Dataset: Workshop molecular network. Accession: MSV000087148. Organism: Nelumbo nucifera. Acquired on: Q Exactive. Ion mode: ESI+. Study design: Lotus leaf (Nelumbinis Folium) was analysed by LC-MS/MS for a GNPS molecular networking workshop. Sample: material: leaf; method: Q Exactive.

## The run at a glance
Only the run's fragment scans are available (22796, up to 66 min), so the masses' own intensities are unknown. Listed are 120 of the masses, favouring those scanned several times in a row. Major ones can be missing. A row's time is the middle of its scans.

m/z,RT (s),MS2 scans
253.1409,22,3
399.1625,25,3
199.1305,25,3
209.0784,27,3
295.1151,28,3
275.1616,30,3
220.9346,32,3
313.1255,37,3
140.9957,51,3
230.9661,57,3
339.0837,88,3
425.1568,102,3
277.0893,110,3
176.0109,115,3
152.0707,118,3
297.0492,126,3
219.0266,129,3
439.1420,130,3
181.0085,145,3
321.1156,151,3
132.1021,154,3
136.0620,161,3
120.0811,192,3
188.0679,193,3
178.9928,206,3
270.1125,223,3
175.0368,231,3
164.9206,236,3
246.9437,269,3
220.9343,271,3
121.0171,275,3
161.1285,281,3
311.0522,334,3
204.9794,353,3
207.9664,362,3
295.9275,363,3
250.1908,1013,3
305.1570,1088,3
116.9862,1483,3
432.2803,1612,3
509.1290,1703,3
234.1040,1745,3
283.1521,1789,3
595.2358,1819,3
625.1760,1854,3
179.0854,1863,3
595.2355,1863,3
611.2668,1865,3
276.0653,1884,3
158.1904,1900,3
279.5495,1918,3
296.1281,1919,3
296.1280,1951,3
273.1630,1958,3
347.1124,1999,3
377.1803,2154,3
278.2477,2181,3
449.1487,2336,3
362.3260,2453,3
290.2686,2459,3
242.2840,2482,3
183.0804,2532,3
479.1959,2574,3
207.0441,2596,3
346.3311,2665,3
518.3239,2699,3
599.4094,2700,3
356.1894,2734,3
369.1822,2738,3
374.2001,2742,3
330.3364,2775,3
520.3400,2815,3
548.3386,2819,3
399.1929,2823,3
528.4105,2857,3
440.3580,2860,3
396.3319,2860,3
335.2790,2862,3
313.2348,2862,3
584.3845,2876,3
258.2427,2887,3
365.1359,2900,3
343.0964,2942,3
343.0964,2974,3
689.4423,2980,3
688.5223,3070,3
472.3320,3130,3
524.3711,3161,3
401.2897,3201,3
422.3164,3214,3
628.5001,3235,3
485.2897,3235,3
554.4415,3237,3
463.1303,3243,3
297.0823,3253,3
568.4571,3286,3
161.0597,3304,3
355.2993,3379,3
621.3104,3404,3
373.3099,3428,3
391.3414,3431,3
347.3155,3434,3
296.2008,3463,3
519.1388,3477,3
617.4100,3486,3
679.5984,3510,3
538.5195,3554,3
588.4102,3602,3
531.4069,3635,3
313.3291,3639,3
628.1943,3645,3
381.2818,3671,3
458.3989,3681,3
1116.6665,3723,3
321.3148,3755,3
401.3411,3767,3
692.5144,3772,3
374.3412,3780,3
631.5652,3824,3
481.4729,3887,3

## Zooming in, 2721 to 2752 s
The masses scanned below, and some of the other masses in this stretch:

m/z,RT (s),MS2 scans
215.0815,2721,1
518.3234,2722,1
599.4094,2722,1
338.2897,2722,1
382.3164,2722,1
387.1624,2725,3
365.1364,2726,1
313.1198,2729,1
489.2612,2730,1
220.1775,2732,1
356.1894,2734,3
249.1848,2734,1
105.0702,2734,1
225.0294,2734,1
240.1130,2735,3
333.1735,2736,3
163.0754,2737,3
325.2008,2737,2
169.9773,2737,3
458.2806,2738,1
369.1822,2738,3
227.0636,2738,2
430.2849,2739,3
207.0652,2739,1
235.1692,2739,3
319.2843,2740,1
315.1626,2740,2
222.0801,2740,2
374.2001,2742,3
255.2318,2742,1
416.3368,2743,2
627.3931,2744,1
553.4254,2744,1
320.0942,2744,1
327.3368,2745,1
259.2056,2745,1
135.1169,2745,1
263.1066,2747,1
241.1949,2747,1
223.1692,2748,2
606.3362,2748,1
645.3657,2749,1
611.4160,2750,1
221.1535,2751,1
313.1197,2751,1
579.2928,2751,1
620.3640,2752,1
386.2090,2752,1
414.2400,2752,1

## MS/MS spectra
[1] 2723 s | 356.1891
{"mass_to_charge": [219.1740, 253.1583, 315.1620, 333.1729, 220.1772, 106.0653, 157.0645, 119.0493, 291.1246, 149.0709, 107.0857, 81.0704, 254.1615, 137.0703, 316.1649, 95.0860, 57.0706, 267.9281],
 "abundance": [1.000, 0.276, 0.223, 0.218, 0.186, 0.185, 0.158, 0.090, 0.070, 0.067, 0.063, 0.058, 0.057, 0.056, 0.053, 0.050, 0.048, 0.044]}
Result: Candidate ion formulas, none certain: C18H30NO4S+ 0.57. The first would be C18H29NO4S as [M+H]+. Under C18H30NO4S+: fragment formulas: 315.1620 C16H27O4S+, 253.1583 C18H21O+, 219.1740 C15H23O+, 157.0645 C11H9O+, 119.0493 C8H7O+, 107.0857 C8H11+, 106.0653 C7H8N+, 95.0860 C7H11+, 81.0704 C6H9+, 57.0706 C4H9+.

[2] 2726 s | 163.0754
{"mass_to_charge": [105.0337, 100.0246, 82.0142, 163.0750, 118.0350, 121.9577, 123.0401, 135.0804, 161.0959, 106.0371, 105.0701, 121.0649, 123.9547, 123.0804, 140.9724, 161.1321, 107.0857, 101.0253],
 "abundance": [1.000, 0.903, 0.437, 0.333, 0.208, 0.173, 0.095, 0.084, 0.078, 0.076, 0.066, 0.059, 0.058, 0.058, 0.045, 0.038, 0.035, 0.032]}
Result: Composition C10H11O2+; not identified further. Much of the strong signal is not assigned to this ion.

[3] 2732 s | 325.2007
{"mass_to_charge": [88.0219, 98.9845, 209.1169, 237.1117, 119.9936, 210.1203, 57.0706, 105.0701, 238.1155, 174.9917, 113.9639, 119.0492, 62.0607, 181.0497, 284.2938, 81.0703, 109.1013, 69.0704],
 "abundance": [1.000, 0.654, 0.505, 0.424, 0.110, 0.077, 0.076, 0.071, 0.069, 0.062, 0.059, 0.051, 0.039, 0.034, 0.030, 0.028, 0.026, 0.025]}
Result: Ion formula probably C18H29O5+. The call may need more than this one scan. Much of the strong signal is not assigned to this ion.

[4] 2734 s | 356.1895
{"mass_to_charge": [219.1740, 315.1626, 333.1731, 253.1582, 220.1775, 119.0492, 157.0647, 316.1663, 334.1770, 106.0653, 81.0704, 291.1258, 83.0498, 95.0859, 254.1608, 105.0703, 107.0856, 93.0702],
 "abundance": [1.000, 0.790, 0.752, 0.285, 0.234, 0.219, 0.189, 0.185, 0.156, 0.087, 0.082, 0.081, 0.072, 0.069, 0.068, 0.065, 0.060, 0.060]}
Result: Low-mass fragments fit 107.0856 C8H11+, 106.0653 C7H8N+, 105.0703 C8H9+, 95.0859 C7H11+, 93.0702 C7H9+, 81.0704 C6H9+.

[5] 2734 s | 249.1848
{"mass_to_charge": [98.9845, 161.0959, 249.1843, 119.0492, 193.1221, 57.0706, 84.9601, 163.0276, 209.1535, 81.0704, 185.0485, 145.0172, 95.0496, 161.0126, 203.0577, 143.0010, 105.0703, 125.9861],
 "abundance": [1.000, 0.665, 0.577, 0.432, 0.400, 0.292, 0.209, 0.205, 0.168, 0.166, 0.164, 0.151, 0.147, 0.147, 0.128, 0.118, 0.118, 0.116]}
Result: Likely formula C16H24O2 ([M+H]+, ion C16H25O2+). (p = 0.77).
Peak formulas, by exact mass: 249.1843: precursor | 209.1535: C13H21O2+ loss of C3H4 | 193.1221: C12H17O2+ loss of C4H8 | 161.0959: C11H13O+ loss of C5H12O | 119.0492: C8H7O+ loss of C8H18O | 105.0703: C8H9+ loss of C8H16O2 | 95.0496: C6H7O+ loss of C10H18O | 81.0704: C6H9+ loss of C10H16O2 | 57.0706: C4H9+ loss of C12H16O2

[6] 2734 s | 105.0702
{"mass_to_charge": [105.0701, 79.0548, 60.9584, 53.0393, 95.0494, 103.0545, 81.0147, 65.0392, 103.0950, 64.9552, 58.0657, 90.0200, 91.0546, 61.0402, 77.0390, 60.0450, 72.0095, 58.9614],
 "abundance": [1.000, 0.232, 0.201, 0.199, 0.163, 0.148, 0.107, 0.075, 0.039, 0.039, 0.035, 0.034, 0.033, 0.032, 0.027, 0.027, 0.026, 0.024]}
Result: Composition C8H9+; not identified further. Possibly formed in the source.

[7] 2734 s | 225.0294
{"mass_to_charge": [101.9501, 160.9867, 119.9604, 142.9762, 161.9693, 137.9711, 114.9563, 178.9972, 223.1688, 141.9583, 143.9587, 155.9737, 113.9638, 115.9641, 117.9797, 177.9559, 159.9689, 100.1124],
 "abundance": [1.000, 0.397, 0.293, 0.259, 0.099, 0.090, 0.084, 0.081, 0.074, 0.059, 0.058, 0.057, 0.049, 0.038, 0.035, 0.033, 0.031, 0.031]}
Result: Likely inorganic or metal-containing ion. (p = 0.80)

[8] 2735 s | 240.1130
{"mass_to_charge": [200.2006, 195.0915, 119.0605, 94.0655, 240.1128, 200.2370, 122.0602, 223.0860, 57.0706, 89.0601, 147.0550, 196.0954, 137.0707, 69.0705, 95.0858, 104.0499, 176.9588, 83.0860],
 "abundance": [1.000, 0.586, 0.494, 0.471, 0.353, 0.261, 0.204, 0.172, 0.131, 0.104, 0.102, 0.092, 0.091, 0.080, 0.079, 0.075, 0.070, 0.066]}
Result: Likely formula C14H13N3O ([M+H]+, ion C14H14N3O+). (p = 0.92).
Peak formulas, by exact mass: 240.1128: precursor | 223.0860: C14H11N2O+ loss of NH3 | 195.0915: C13H11N2+ loss of CH3NO | 147.0550: C8H7N2O+ loss of C6H7N | 137.0707: C7H9N2O+ loss of C7H5N | 122.0602: C7H8NO+ loss of C7H6N2 | 119.0605: C7H7N2+ loss of C7H7NO | 104.0499: C7H6N+ loss of C7H8N2O | 94.0655: C6H8N+ loss of C8H6N2O | 69.0705: C5H9+ loss of C9H5N3O | 57.0706: C4H9+ loss of C10H5N3O

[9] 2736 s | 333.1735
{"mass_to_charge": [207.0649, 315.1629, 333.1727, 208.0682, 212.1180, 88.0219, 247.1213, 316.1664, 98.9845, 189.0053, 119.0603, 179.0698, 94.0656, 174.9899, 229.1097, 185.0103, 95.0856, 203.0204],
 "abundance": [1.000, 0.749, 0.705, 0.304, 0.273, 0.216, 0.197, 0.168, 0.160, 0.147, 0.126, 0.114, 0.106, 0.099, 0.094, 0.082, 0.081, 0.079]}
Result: Neutral losses: H2O to 315.1629. Low-mass fragments fit 119.0603 C7H7N2+, 95.0856 C7H11+, 94.0656 C6H8N+.

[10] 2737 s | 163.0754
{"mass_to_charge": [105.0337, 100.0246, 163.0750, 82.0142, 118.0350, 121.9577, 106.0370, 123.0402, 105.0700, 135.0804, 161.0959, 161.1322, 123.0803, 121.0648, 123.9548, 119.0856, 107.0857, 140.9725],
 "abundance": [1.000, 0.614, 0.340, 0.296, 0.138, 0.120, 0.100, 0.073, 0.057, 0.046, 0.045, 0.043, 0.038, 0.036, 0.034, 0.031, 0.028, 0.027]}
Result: Composition C10H11O2+; not identified further.

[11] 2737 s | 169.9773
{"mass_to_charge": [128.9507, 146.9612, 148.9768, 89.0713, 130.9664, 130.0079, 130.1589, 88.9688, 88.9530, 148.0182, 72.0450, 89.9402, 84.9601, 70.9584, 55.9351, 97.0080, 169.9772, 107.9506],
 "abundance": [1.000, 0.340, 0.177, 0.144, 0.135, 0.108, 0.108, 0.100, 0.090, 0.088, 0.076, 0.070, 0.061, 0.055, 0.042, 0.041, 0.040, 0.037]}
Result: Likely inorganic or metal-containing ion. (p = 0.80)

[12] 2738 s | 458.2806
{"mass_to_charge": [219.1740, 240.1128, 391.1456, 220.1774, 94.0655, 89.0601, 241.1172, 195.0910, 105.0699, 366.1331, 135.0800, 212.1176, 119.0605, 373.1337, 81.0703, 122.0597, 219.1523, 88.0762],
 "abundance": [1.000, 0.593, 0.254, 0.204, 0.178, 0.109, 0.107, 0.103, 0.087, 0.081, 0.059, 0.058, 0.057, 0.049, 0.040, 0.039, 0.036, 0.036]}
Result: Low-mass fragments fit 119.0605 C7H7N2+, 105.0699 C8H9+, 94.0655 C6H8N+, 89.0601 C4H9O2+.

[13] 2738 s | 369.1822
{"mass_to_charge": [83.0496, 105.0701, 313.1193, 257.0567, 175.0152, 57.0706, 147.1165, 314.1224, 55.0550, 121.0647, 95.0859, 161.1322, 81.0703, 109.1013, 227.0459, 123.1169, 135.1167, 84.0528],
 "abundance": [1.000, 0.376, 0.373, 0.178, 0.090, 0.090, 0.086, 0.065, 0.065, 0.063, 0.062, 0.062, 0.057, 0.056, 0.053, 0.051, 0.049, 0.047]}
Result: Neutral losses: C4H8 to 313.1193. Low-mass fragments fit 161.1322 C12H17+, 147.1165 C11H15+, 123.1169 C9H15+, 121.0647 C8H9O+, 109.1013 C8H13+, 105.0701 C8H9+, 95.0859 C7H11+, 83.0496 C5H7O+, 81.0703 C6H9+.

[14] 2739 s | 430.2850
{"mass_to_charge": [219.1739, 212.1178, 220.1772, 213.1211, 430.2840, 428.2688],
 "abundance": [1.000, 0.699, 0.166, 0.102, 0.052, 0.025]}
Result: Ion formula probably C28H36N3O+. (p = 0.63).
Peak formulas, by exact mass: 430.2840: precursor | 219.1739: C15H23O+ | 212.1178: C13H14N3+
Chance of each structure for C28H35N3O [M+H]+: 13% CC(C)(C)c1cc(CNC(=Nc2ccccc2)Nc2ccccc2)cc(C(C)(C)C)c1O (in silico) | 87% something else

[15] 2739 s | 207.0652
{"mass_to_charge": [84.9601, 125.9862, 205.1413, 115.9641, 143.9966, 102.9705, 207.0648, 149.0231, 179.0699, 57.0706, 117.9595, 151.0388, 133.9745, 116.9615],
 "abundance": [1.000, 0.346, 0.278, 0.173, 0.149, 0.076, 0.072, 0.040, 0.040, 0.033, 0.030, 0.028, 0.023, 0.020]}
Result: Likely calcium adduct ion: CaC5H15N2O4+. (p = 0.69)

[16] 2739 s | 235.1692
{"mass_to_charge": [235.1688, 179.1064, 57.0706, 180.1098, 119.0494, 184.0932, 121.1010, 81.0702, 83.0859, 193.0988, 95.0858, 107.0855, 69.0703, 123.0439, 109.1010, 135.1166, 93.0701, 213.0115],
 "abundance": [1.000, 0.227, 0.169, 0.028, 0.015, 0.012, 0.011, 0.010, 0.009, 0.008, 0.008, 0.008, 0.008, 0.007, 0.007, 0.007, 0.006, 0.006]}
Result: Tentatively 3,5-Ditert-butyl-4-hydroxybenzaldehyde, CC(C)(C)c1cc(C=O)cc(C(C)(C)C)c1O or a related isomer (C15H22O2, [M+H]+). (p = 0.56).
Peak formulas, by exact mass: 235.1688: precursor | 179.1064: C11H15O2+ loss of C4H8 | 121.1010: C9H13+ loss of C6H10O2 | 119.0494: C8H7O+ loss of C7H16O | 83.0859: C6H11+ loss of C9H12O2 | 81.0702: C6H9+ loss of C9H14O2 | 57.0706: C4H9+ loss of C11H14O2
Chance of each structure for C15H22O2 [M+H]+: 43% 3,5-Ditert-butyl-4-hydroxybenzaldehyde, CC(C)(C)c1cc(C=O)cc(C(C)(C)C)c1O | 6% 3,5-Di-tert-butylsalicylaldehyde, CC(C)(C)c1cc(C=O)c(O)c(C(C)(C)C)c1 | 51% something else

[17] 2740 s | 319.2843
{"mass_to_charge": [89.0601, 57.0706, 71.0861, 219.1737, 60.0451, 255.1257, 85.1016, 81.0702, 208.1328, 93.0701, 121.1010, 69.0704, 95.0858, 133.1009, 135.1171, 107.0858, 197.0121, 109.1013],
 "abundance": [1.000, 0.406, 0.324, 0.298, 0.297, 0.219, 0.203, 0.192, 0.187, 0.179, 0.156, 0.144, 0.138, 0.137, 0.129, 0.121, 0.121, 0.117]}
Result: Likely formula C18H38O4 ([M+H]+, ion C18H39O4+). (p = 0.76).
Peak formulas, by exact mass: 135.1171: C10H15+ | 133.1009: C10H13+ | 121.1010: C9H13+ | 109.1013: C8H13+ | 107.0858: C8H11+ | 95.0858: C7H11+ | 93.0701: C7H9+ | 85.1016: C6H13+ | 81.0702: C6H9+ | 71.0861: C5H11+ | 69.0704: C5H9+ | 57.0706: C4H9+

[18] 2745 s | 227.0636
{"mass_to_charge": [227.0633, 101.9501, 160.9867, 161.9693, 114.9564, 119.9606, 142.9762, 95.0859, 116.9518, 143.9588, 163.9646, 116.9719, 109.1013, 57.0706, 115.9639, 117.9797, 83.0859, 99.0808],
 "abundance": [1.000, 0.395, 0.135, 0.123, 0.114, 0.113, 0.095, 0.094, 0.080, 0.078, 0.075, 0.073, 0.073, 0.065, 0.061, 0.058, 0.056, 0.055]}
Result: No confident match or formula.

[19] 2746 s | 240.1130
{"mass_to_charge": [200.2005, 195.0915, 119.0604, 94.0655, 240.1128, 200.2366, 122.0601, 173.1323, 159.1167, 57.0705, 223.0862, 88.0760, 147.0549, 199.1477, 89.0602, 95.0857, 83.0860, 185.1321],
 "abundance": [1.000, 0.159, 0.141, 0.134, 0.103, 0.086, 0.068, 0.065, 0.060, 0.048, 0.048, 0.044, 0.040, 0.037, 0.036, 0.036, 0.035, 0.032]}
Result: Ion formula probably C14H14N3O+. Much of the strong signal is not assigned to this ion.

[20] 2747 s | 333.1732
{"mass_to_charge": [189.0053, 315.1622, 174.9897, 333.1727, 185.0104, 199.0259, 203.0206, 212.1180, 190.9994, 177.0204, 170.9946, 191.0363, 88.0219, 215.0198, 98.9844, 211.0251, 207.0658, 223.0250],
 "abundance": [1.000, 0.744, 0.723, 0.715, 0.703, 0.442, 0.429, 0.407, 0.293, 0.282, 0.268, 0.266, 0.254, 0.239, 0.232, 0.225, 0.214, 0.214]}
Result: Likely calcium adduct ion: CaC15H32NO2Cl+. (p = 0.58)

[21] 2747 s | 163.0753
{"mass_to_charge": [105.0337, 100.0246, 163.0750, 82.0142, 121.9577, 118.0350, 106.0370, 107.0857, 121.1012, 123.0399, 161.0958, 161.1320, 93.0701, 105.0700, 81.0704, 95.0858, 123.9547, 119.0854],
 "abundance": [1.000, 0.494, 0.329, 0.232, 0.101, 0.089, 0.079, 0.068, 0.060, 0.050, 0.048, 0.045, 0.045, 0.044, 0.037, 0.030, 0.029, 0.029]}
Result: Composition C10H11O2+; not identified further. (p = 0.98).
Peak formulas, by exact mass: 163.0750: precursor | 107.0857: C8H11+ loss of C2O2 | 105.0700: C8H9+ loss of C2H2O2 | 105.0337: C7H5O+ loss of C3H6O | 93.0701: C7H9+ loss of C3H2O2

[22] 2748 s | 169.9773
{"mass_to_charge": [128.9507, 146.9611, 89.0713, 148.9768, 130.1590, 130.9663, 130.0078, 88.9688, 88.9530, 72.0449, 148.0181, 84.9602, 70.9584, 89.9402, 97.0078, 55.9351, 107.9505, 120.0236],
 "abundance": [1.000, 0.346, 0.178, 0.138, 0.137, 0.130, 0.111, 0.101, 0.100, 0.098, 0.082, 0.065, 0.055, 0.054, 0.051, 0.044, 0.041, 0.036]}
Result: Likely inorganic or metal-containing ion. (p = 0.80)

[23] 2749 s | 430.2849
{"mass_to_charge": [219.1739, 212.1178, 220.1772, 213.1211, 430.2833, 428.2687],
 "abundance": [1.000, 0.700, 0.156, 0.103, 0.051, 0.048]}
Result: Ion formula probably C28H36N3O+. (p = 0.63).
Peak formulas, by exact mass: 430.2833: precursor | 219.1739: C15H23O+ | 212.1178: C13H14N3+
Chance of each structure for C28H35N3O [M+H]+: 13% CC(C)(C)c1cc(CNC(=Nc2ccccc2)Nc2ccccc2)cc(C(C)(C)C)c1O (in silico) | 87% something else

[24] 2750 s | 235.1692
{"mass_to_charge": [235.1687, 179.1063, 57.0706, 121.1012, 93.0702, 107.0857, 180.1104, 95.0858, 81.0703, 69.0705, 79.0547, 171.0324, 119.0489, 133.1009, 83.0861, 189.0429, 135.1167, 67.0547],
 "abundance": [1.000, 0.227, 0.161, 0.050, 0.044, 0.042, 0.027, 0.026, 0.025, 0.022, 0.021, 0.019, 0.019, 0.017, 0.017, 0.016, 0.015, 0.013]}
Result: Ion formula probably C15H23O2+. This ion alone may not settle the call. (p = 0.73).
Peak formulas, by exact mass: 235.1687: precursor | 179.1063: C11H15O2+ loss of C4H8 | 135.1167: C10H15+ loss of C5H8O2 | 133.1009: C10H13+ loss of C5H10O2 | 121.1012: C9H13+ loss of C6H10O2 | 119.0489: C8H7O+ loss of C7H16O | 107.0857: C8H11+ loss of C7H12O2 | 95.0858: C7H11+ loss of C8H12O2 | 93.0702: C7H9+ loss of C8H14O2 | 83.0861: C6H11+ loss of C9H12O2 | 81.0703: C6H9+ loss of C9H14O2 | 79.0547: C6H7+ loss of C9H16O2 | 69.0705: C5H9+ loss of C10H14O2 | 67.0547: C5H7+ loss of C10H16O2 | 57.0706: C4H9+ loss of C11H14O2

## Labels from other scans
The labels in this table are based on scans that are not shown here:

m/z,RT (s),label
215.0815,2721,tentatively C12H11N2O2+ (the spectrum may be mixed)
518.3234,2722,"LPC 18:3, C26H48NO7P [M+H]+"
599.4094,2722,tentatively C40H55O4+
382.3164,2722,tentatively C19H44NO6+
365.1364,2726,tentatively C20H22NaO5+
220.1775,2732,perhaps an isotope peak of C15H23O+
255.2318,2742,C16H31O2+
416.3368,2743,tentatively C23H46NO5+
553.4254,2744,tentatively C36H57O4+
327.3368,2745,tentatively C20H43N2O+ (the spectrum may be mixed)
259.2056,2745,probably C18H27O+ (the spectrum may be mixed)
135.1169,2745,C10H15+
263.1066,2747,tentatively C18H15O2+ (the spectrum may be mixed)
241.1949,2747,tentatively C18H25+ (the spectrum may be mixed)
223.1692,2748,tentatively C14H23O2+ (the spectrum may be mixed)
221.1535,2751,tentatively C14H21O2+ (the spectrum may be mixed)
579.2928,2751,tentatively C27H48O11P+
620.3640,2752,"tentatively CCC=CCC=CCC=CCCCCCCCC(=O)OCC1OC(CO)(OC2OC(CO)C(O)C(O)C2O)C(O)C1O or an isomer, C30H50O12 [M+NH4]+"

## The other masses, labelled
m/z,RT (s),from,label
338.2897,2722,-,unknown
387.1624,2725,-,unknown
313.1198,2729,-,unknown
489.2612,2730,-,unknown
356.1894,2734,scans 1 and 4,unknown
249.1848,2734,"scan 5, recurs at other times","probably C16H24O2 [M+H]+ (perhaps background, or a peak's tail)"
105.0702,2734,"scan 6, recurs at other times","probably C8H9+ (perhaps background, or a peak's tail)"
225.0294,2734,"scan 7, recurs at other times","probably an inorganic or metal-containing ion (perhaps background, or a peak's tail)"
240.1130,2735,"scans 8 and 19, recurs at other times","probably C14H13N3O [M+H]+ (perhaps background, or a peak's tail)"
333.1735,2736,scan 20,probably a calcium adduct ion
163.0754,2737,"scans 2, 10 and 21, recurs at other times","probably C10H11O2+ (the spectrum may be mixed) (perhaps background, or a peak's tail)"
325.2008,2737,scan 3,tentatively C18H29O5+ (the spectrum may be mixed)
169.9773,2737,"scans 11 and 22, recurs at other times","probably an inorganic or metal-containing ion (perhaps background, or a peak's tail)"
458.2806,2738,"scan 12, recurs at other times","unknown (perhaps background, or a peak's tail)"
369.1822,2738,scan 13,unknown
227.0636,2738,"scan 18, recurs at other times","unknown (perhaps background, or a peak's tail)"
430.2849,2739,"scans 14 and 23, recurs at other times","tentatively C28H36N3O+ (perhaps background, or a peak's tail)"
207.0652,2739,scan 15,probably a calcium adduct ion
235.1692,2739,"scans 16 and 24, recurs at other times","tentatively 3,5-Ditert-butyl-4-hydroxybenzaldehyde or an isomer, C15H22O2 [M+H]+, usually a lab contaminant (perhaps background, or a peak's tail)"
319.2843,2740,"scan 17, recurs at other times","probably C18H38O4 [M+H]+ (perhaps background, or a peak's tail)"
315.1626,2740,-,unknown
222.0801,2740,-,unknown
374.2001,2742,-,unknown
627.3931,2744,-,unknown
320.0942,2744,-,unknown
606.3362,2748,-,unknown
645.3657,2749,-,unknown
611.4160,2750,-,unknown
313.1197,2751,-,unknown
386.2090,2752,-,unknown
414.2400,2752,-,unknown